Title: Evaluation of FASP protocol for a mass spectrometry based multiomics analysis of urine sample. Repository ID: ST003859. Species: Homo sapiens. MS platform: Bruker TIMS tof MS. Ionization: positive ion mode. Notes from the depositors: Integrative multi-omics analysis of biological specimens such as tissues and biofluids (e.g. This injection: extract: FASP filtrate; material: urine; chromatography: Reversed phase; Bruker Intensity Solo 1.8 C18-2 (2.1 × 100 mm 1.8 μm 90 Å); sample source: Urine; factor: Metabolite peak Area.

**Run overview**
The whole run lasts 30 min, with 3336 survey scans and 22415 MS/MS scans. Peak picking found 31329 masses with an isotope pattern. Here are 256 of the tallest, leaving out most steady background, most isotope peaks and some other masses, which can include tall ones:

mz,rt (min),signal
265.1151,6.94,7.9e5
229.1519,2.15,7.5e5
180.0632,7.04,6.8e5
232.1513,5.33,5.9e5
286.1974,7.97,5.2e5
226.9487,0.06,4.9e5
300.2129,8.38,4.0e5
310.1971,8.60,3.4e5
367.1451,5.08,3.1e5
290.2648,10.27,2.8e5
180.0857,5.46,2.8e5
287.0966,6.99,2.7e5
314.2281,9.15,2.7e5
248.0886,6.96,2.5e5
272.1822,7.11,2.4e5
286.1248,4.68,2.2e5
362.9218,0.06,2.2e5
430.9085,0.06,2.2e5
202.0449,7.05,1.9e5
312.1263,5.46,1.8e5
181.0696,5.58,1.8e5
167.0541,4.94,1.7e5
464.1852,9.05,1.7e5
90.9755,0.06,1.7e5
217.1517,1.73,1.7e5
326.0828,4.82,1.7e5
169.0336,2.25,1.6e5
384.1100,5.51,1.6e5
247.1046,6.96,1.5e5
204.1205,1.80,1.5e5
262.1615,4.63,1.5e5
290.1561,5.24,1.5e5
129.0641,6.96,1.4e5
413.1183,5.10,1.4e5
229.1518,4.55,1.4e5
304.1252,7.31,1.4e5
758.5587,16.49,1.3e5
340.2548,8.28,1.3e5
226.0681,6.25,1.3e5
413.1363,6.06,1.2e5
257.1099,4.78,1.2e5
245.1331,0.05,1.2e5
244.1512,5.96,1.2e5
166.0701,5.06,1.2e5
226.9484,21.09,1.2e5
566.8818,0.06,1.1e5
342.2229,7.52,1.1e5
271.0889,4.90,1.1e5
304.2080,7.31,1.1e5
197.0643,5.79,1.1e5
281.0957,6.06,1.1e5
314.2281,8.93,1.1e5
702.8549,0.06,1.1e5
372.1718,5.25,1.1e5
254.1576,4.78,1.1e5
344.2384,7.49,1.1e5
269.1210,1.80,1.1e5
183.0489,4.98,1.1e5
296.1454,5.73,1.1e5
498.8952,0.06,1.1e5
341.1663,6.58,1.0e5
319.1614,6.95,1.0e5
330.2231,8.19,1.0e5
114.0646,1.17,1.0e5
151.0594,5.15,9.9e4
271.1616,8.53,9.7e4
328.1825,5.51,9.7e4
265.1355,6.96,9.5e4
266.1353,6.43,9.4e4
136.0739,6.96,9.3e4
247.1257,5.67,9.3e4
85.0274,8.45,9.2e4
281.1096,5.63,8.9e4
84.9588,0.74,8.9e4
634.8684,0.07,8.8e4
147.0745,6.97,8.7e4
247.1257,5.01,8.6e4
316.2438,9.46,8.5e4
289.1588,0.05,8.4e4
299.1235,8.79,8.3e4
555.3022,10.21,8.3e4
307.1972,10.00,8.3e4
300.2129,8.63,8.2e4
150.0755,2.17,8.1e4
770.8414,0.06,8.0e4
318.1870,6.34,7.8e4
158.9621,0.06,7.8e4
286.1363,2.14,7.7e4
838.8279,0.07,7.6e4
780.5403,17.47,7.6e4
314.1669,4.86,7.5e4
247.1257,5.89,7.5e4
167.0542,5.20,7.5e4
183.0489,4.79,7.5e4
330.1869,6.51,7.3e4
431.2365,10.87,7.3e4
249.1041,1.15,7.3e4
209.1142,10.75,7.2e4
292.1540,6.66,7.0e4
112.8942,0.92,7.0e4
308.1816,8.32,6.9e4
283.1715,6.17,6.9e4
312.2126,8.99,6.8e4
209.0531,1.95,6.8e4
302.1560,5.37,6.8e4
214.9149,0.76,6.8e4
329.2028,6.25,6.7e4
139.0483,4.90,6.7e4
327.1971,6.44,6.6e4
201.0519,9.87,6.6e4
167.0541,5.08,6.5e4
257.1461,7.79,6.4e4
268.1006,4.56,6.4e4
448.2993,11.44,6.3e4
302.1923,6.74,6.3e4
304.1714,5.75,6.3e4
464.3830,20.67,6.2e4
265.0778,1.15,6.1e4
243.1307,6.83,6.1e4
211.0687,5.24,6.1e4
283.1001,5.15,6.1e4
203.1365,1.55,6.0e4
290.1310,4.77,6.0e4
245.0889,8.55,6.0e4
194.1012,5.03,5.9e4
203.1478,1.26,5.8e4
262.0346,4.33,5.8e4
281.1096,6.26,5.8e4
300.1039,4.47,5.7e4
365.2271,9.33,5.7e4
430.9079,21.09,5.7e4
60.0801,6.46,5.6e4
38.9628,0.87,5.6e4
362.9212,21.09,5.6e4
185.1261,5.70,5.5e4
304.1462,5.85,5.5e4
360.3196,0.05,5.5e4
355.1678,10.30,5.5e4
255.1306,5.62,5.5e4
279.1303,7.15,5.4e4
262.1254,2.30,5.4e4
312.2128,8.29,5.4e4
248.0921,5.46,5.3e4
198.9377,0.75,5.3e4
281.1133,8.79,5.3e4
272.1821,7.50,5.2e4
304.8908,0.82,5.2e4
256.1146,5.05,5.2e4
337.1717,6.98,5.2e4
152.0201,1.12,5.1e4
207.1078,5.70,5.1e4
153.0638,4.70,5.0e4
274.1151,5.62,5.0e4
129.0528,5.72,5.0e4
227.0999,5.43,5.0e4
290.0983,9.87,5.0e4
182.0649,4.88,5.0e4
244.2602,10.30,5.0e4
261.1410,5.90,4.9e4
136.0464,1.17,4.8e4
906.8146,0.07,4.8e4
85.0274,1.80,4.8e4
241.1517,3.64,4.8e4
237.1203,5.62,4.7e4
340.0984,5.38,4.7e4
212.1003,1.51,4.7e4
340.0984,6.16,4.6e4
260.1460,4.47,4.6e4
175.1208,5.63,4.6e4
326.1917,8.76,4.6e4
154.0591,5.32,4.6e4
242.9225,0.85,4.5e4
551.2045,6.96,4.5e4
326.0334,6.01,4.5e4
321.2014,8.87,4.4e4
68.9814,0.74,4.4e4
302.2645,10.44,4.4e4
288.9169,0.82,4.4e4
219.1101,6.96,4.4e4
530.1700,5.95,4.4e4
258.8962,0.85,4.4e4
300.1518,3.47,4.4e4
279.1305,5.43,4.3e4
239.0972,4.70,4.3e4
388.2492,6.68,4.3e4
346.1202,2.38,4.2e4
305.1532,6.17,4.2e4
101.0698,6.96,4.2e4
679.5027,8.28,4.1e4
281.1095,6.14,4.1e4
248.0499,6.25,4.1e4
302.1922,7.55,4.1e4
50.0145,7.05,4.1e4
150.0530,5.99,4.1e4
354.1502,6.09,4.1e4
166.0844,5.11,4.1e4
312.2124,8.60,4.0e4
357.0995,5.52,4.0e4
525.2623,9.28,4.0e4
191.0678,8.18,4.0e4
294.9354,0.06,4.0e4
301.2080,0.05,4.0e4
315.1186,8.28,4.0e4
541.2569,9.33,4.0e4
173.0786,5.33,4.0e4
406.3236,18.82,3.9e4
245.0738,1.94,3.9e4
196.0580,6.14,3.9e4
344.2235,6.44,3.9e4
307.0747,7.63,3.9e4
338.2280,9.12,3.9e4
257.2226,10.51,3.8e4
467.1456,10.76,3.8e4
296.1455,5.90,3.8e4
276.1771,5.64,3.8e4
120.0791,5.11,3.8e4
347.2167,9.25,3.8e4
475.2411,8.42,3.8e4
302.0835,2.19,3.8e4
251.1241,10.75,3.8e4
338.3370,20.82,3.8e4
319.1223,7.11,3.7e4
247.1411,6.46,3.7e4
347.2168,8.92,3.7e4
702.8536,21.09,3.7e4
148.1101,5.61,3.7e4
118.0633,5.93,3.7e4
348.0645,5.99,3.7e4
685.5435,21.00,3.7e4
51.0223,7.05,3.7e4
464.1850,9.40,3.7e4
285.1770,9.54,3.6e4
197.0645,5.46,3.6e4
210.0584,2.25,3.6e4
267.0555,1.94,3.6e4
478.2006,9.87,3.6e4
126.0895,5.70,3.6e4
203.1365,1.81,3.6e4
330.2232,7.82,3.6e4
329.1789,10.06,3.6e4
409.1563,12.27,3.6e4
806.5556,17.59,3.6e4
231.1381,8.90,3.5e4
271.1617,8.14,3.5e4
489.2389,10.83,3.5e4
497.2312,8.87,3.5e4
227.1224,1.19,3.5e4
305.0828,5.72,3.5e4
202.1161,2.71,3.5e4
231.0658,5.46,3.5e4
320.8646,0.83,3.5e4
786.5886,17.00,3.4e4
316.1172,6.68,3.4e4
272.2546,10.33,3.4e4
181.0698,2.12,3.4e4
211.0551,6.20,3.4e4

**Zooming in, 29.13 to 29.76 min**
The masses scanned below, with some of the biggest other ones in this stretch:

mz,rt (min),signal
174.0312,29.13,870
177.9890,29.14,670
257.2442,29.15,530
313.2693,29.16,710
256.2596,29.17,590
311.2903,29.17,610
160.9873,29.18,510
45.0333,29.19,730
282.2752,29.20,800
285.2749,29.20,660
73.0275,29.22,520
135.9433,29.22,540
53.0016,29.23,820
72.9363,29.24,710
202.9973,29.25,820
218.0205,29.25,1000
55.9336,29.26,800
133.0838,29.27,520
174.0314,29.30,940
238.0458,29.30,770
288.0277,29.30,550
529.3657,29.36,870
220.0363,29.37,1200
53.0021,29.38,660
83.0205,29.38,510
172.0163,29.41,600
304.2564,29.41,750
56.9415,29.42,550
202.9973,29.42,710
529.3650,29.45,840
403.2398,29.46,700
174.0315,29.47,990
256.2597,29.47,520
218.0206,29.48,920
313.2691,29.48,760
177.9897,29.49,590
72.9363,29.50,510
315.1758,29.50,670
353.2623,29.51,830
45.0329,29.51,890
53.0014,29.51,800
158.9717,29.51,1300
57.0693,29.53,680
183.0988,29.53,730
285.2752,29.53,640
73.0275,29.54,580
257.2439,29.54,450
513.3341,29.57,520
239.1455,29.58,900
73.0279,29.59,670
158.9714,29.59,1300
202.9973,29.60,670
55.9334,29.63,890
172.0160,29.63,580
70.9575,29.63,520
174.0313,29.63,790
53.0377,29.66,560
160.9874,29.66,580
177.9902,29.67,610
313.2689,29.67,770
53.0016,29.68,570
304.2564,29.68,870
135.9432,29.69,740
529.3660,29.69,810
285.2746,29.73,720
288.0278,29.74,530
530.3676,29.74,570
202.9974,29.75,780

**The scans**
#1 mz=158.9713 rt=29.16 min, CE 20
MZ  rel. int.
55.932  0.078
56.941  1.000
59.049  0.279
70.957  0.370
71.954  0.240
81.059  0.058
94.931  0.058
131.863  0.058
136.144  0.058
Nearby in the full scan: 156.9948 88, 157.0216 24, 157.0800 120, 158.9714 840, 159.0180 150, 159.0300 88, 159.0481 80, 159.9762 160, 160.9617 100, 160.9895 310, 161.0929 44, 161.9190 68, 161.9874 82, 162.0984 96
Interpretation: Reads as inorganic or metal-containing ion.

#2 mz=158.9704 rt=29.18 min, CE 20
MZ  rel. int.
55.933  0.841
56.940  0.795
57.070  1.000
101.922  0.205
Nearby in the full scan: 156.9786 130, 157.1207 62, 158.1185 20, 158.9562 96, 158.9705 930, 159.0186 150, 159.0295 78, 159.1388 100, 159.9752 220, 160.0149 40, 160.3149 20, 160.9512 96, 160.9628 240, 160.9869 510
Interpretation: Reads as inorganic or metal-containing ion.

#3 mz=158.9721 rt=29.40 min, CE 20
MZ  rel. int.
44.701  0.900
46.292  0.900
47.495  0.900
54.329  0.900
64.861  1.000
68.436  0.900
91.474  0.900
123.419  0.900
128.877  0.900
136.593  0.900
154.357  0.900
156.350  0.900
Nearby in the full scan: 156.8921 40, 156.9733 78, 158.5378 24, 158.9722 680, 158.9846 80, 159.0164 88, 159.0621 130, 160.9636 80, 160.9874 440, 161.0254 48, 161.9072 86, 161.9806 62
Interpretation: Reads as inorganic or metal-containing ion. A better scan would help confirm this.

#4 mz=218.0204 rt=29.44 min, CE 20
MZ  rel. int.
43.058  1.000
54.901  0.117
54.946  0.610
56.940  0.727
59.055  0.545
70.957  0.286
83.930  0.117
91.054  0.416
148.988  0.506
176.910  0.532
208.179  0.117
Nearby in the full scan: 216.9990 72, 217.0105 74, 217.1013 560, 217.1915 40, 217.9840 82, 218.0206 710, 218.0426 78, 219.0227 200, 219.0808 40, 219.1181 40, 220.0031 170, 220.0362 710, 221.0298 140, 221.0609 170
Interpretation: Reads as inorganic or metal-containing ion. A better scan would help confirm this.

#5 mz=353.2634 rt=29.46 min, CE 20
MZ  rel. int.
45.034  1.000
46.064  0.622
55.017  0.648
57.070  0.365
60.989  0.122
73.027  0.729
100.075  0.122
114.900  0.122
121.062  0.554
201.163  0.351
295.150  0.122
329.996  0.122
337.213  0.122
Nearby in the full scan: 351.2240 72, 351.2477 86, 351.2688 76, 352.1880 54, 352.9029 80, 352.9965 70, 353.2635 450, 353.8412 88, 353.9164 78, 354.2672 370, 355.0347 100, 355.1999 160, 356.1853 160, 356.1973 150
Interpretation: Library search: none. No confident formula. Fragments with one fitting formula: 73.027 C3H5O2+, 57.070 C4H9+, 55.017 C3H3O+, 46.064 C2H8N+, 45.034 C2H5O+.

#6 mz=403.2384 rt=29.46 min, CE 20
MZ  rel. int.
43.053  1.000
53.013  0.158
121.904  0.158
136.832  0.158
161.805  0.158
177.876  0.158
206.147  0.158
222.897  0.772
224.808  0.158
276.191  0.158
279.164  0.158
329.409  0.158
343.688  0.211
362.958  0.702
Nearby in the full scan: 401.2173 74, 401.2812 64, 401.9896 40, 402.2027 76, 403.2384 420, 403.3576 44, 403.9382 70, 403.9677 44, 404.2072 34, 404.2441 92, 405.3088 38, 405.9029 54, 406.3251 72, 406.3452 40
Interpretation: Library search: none. No confident formula. Fragments with one fitting formula: 53.013 C2HN2+, 43.053 C3H7+.

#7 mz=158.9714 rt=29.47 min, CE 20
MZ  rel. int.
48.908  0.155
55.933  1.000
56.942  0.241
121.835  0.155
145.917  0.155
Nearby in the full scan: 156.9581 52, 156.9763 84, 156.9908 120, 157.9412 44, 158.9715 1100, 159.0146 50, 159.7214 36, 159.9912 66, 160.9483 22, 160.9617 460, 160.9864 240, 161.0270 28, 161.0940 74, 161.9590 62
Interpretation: Reads as inorganic or metal-containing ion.

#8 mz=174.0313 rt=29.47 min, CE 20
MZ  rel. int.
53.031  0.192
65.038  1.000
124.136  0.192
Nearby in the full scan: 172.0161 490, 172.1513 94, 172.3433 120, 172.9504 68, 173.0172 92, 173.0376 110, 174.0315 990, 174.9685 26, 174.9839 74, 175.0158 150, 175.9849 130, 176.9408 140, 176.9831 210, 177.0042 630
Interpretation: Best ion formula, uncertain: C5H8N3O2S+. A better scan would help confirm this.
Candidates for C5H7N3O2S [M+H]+, with the chance of each:
Tiazotic acid, Cc1nc(SCC(=O)O)n[nH]1: 0.13
none of these: 0.87

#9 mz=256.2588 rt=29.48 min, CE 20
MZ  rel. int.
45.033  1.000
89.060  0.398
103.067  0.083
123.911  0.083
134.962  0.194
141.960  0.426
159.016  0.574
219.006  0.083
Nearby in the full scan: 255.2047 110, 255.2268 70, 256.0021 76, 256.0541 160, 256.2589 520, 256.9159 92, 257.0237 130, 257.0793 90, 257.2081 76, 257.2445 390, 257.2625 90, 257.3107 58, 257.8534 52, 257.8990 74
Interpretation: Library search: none. No confident formula. Fragments with one fitting formula: 45.033 C2H5O+.

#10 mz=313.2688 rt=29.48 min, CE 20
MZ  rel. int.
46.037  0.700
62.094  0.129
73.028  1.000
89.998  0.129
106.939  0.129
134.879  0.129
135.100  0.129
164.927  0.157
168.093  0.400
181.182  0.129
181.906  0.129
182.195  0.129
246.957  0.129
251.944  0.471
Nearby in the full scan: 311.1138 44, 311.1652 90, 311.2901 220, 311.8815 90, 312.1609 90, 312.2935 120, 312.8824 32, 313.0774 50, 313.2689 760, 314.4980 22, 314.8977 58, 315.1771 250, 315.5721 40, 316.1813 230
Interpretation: Best ion formula, uncertain: C19H37O3+. A better scan would help confirm this. Much of the strong signal is not assigned to this ion.

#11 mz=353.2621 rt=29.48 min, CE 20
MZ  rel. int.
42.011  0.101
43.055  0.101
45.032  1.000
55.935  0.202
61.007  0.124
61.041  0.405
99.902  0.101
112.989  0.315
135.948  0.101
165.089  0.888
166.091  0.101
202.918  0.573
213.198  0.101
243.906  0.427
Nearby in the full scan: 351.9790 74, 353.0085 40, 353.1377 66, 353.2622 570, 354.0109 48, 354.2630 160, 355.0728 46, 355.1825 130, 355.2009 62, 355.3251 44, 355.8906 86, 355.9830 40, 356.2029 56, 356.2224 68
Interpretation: Best ion formula, uncertain: C21H37O4+. This ion alone may not settle the call. Much of the strong signal is not assigned to this ion.

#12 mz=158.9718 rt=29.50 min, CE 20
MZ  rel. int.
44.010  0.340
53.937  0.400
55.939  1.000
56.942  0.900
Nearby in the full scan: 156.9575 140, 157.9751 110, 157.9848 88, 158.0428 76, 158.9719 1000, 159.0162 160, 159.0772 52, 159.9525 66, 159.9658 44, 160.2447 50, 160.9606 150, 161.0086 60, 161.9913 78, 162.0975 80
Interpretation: Reads as inorganic or metal-containing ion.

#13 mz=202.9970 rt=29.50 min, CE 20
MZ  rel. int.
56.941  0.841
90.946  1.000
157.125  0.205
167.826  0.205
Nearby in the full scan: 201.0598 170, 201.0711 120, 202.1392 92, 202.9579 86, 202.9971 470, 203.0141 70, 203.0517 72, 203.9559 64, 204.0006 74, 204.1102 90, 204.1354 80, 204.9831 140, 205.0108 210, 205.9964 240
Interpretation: Reads as inorganic or metal-containing ion.

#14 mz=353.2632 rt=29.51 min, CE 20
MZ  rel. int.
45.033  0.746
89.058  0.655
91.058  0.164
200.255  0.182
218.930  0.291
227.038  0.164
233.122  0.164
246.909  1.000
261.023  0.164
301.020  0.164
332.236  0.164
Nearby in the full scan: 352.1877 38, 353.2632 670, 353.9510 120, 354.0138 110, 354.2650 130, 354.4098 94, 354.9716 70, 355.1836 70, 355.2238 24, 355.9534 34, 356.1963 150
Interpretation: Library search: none. No confident formula. Fragments with one fitting formula: 89.058 C4H9O2+, 45.033 C2H5O+.

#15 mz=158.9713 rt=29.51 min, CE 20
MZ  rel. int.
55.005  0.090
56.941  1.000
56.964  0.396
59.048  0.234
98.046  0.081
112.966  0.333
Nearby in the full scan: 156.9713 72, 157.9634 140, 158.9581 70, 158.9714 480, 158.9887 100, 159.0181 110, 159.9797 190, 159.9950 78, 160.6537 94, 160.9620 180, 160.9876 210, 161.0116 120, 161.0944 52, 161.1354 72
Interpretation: Reads as inorganic or metal-containing ion. A better scan would help confirm this.

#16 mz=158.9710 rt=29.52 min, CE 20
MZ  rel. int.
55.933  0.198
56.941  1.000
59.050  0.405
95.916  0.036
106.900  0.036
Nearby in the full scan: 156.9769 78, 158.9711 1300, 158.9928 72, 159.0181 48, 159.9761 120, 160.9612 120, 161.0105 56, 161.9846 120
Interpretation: Likely iron adduct ion: FeC4H7O3+. A better scan would help confirm this.

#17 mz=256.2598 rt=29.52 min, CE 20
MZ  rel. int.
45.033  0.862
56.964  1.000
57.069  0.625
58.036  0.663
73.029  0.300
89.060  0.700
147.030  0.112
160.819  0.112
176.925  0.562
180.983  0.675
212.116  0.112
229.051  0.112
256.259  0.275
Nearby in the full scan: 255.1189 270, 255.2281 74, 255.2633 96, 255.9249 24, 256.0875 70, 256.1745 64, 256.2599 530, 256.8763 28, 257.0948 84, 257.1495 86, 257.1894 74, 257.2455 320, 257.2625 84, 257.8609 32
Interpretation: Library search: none. No confident formula. Fragments with one fitting formula: 57.069 C4H9+, 45.033 C2H5O+.

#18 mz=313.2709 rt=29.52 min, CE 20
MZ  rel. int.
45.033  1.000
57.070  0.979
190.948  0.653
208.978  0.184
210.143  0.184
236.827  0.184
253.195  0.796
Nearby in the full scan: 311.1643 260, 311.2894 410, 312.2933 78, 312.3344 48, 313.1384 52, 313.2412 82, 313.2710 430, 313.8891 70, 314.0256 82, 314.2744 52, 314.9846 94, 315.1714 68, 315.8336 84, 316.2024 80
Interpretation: Best ion formula, uncertain: C19H37O3+. A better scan would help confirm this. Much of the strong signal is not assigned to this ion.

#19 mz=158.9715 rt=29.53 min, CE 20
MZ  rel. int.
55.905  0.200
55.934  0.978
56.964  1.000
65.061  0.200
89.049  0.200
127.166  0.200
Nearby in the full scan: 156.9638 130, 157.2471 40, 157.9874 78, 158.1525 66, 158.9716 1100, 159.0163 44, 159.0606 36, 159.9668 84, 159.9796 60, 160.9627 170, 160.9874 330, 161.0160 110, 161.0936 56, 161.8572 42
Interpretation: Reads as inorganic or metal-containing ion.

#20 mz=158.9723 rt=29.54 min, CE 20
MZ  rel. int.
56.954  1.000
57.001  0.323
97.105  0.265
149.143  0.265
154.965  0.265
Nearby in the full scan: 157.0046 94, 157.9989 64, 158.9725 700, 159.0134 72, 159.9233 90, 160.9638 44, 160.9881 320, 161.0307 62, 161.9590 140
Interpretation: Likely iron adduct ion: FeC4H7O3+. A better scan would help confirm this.

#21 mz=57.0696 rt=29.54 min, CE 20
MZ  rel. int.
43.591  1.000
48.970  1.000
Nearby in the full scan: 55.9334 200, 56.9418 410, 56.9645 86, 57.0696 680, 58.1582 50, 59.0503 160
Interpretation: Best ion formula, uncertain: C4H9+. May be an in-source fragment. Much of the strong signal is not assigned to this ion.

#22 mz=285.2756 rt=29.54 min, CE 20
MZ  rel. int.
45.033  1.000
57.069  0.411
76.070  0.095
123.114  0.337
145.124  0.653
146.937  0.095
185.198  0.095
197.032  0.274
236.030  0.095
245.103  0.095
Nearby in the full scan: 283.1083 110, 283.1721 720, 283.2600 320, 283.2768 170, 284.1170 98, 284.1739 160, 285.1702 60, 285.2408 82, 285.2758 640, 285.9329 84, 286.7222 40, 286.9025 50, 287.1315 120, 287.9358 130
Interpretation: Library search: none. No confident formula. Fragments with one fitting formula: 57.069 C4H9+, 45.033 C2H5O+.

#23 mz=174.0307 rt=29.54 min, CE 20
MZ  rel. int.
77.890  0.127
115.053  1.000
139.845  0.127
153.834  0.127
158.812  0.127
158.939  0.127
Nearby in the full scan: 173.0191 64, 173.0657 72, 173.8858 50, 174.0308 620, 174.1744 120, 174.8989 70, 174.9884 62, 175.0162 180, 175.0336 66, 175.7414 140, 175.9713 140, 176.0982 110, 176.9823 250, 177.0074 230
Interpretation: Reads as inorganic or metal-containing ion.

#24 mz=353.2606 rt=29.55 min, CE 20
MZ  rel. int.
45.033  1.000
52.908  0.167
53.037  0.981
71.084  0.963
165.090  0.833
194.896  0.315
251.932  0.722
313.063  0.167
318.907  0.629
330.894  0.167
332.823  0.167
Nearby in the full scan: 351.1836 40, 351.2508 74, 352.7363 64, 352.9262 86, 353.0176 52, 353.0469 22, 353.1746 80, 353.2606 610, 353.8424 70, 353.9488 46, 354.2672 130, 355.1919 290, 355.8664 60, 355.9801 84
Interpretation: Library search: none. No confident formula. Fragments with one fitting formula: 71.084 C5H11+, 45.033 C2H5O+.

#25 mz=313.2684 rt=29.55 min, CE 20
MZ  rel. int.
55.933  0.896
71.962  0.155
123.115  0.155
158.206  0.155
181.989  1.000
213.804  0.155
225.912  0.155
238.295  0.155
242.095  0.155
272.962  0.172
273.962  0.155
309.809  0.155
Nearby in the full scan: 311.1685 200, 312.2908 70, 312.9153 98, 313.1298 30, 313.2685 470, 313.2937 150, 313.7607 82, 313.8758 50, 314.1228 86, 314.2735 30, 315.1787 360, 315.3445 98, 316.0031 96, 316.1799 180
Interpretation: Best ion formula, uncertain: C19H37O3+. A better scan would help confirm this. Much of the strong signal is not assigned to this ion.

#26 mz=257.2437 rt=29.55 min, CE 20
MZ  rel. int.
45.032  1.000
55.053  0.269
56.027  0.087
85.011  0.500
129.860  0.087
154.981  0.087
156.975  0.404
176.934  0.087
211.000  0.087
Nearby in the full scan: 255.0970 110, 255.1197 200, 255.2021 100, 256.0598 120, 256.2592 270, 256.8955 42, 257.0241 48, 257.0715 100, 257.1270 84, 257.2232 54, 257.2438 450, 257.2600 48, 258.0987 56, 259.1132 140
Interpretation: The ion is C16H33O2+. A better scan would help confirm this.
Candidates for C16H32O2 [M+H]+, with the chance of each:
Hexyl decanoate, CCCCCCCCCC(=O)OCCCCCC: 0.26
Butyl laurate, CCCCCCCCCCCC(=O)OCCCC: 0.05
Methyl pentadecanoate, CCCCCCCCCCCCCCC(=O)OC: 0.05
none of these: 0.64
Assigned peaks:
45.032: C2H5O+
55.053: C4H7+

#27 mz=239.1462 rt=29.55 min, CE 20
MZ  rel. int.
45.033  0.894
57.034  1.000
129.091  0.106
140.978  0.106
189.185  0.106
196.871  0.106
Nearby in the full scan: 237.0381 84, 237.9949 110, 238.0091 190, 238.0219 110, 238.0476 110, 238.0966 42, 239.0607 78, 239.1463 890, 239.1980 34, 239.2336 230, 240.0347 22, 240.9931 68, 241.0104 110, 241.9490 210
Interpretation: [M+H]+ of C10H22O6, probably pentaethylene glycol, OCCOCCOCCOCCOCCO. Class: Organooxygen compounds. A better scan would help confirm this.
Candidates for C10H22O6 [M+H]+, with the chance of each:
pentaethylene glycol, OCCOCCOCCOCCOCCO: 0.72
none of these: 0.28
Assigned peaks:
45.033: C2H5O+ loss of C8H18O5
57.034: C3H5O+
129.091: C7H13O2+

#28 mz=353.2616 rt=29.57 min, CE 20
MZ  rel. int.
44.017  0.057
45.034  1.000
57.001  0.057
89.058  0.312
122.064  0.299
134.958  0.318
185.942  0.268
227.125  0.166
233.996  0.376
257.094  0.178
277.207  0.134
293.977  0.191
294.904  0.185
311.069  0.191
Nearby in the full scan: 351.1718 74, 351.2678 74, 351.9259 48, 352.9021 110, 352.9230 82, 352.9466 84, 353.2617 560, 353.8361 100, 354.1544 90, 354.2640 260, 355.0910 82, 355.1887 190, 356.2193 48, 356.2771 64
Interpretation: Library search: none. No confident formula. Fragments with one fitting formula: 89.058 C4H9O2+, 45.034 C2H5O+.

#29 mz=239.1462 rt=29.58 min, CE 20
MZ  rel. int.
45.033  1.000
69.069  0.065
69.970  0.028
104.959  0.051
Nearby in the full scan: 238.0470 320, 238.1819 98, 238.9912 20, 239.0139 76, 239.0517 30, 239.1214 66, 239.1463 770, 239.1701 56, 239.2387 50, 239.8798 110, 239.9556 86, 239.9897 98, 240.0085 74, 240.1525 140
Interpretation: [M+H]+ of C10H22O6, probably pentaethylene glycol, OCCOCCOCCOCCOCCO. Class: Organooxygen compounds. A better scan would help confirm this.
Candidates for C10H22O6 [M+H]+, with the chance of each:
pentaethylene glycol, OCCOCCOCCOCCOCCO: 0.71
none of these: 0.29
Assigned peaks:
45.033: C2H5O+ loss of C8H18O5
69.069: C5H9+

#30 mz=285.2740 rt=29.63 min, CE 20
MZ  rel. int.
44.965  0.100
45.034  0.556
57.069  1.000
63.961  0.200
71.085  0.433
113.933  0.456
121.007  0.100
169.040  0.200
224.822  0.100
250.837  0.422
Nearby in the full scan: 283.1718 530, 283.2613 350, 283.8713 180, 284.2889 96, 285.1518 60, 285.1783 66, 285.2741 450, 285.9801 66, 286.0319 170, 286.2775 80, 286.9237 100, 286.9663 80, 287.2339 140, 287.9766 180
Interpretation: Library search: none. No confident formula. Fragments with one fitting formula: 71.085 C5H11+, 57.069 C4H9+, 45.034 C2H5O+.

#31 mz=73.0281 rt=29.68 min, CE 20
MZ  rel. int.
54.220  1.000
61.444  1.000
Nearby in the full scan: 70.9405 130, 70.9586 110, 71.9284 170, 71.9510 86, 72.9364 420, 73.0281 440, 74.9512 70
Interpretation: Best ion formula, uncertain: C3H5O2+. May be an in-source fragment. Much of the strong signal is not assigned to this ion.

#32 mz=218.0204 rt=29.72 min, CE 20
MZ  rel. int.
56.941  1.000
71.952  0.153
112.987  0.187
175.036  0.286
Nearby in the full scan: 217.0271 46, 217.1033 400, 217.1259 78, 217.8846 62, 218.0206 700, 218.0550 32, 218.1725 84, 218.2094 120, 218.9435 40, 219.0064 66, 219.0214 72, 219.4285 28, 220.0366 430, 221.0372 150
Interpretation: Reads as inorganic or metal-containing ion.

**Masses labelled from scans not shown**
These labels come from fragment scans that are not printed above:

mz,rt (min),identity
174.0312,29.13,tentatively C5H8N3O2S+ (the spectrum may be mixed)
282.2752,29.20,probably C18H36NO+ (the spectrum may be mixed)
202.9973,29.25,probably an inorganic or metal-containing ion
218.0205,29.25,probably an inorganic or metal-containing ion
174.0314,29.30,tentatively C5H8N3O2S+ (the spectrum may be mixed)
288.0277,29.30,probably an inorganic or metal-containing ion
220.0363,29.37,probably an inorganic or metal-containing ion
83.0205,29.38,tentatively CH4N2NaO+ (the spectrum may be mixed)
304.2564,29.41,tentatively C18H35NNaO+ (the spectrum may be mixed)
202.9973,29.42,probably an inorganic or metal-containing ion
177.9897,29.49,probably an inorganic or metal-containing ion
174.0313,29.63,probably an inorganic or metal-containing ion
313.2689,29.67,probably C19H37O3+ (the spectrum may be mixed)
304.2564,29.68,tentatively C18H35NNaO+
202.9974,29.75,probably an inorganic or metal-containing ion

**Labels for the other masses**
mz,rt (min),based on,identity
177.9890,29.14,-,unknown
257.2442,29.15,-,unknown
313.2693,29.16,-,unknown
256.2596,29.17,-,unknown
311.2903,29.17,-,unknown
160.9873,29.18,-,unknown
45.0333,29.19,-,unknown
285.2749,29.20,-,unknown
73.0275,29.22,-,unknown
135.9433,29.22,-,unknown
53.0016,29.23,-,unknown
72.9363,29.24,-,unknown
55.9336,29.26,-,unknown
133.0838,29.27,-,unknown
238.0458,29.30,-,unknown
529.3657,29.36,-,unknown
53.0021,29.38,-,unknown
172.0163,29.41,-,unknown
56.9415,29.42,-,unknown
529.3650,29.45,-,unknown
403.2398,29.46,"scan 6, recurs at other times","unknown (perhaps background, or a peak's tail)"
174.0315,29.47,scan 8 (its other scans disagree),tentatively C5H8N3O2S+
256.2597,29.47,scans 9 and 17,unknown
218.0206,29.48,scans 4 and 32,probably an inorganic or metal-containing ion
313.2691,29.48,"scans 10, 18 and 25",tentatively C19H37O3+ (the spectrum may be mixed)
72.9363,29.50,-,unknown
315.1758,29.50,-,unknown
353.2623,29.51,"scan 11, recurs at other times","tentatively C21H37O4+ (the spectrum may be mixed) (perhaps background, or a peak's tail)"
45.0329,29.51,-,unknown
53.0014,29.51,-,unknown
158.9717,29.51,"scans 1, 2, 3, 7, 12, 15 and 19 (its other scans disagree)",probably an inorganic or metal-containing ion
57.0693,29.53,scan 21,tentatively C4H9+ (the spectrum may be mixed)
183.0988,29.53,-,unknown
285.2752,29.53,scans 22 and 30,unknown
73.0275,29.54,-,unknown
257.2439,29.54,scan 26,probably C16H33O2+
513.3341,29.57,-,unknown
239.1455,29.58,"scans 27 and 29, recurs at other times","likely pentaethylene glycol, C10H22O6 [M+H]+, usually a lab contaminant (perhaps background, or a peak's tail)"
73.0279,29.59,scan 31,tentatively C3H5O2+ (the spectrum may be mixed)
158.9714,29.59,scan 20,probably an iron adduct ion
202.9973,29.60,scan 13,probably an inorganic or metal-containing ion
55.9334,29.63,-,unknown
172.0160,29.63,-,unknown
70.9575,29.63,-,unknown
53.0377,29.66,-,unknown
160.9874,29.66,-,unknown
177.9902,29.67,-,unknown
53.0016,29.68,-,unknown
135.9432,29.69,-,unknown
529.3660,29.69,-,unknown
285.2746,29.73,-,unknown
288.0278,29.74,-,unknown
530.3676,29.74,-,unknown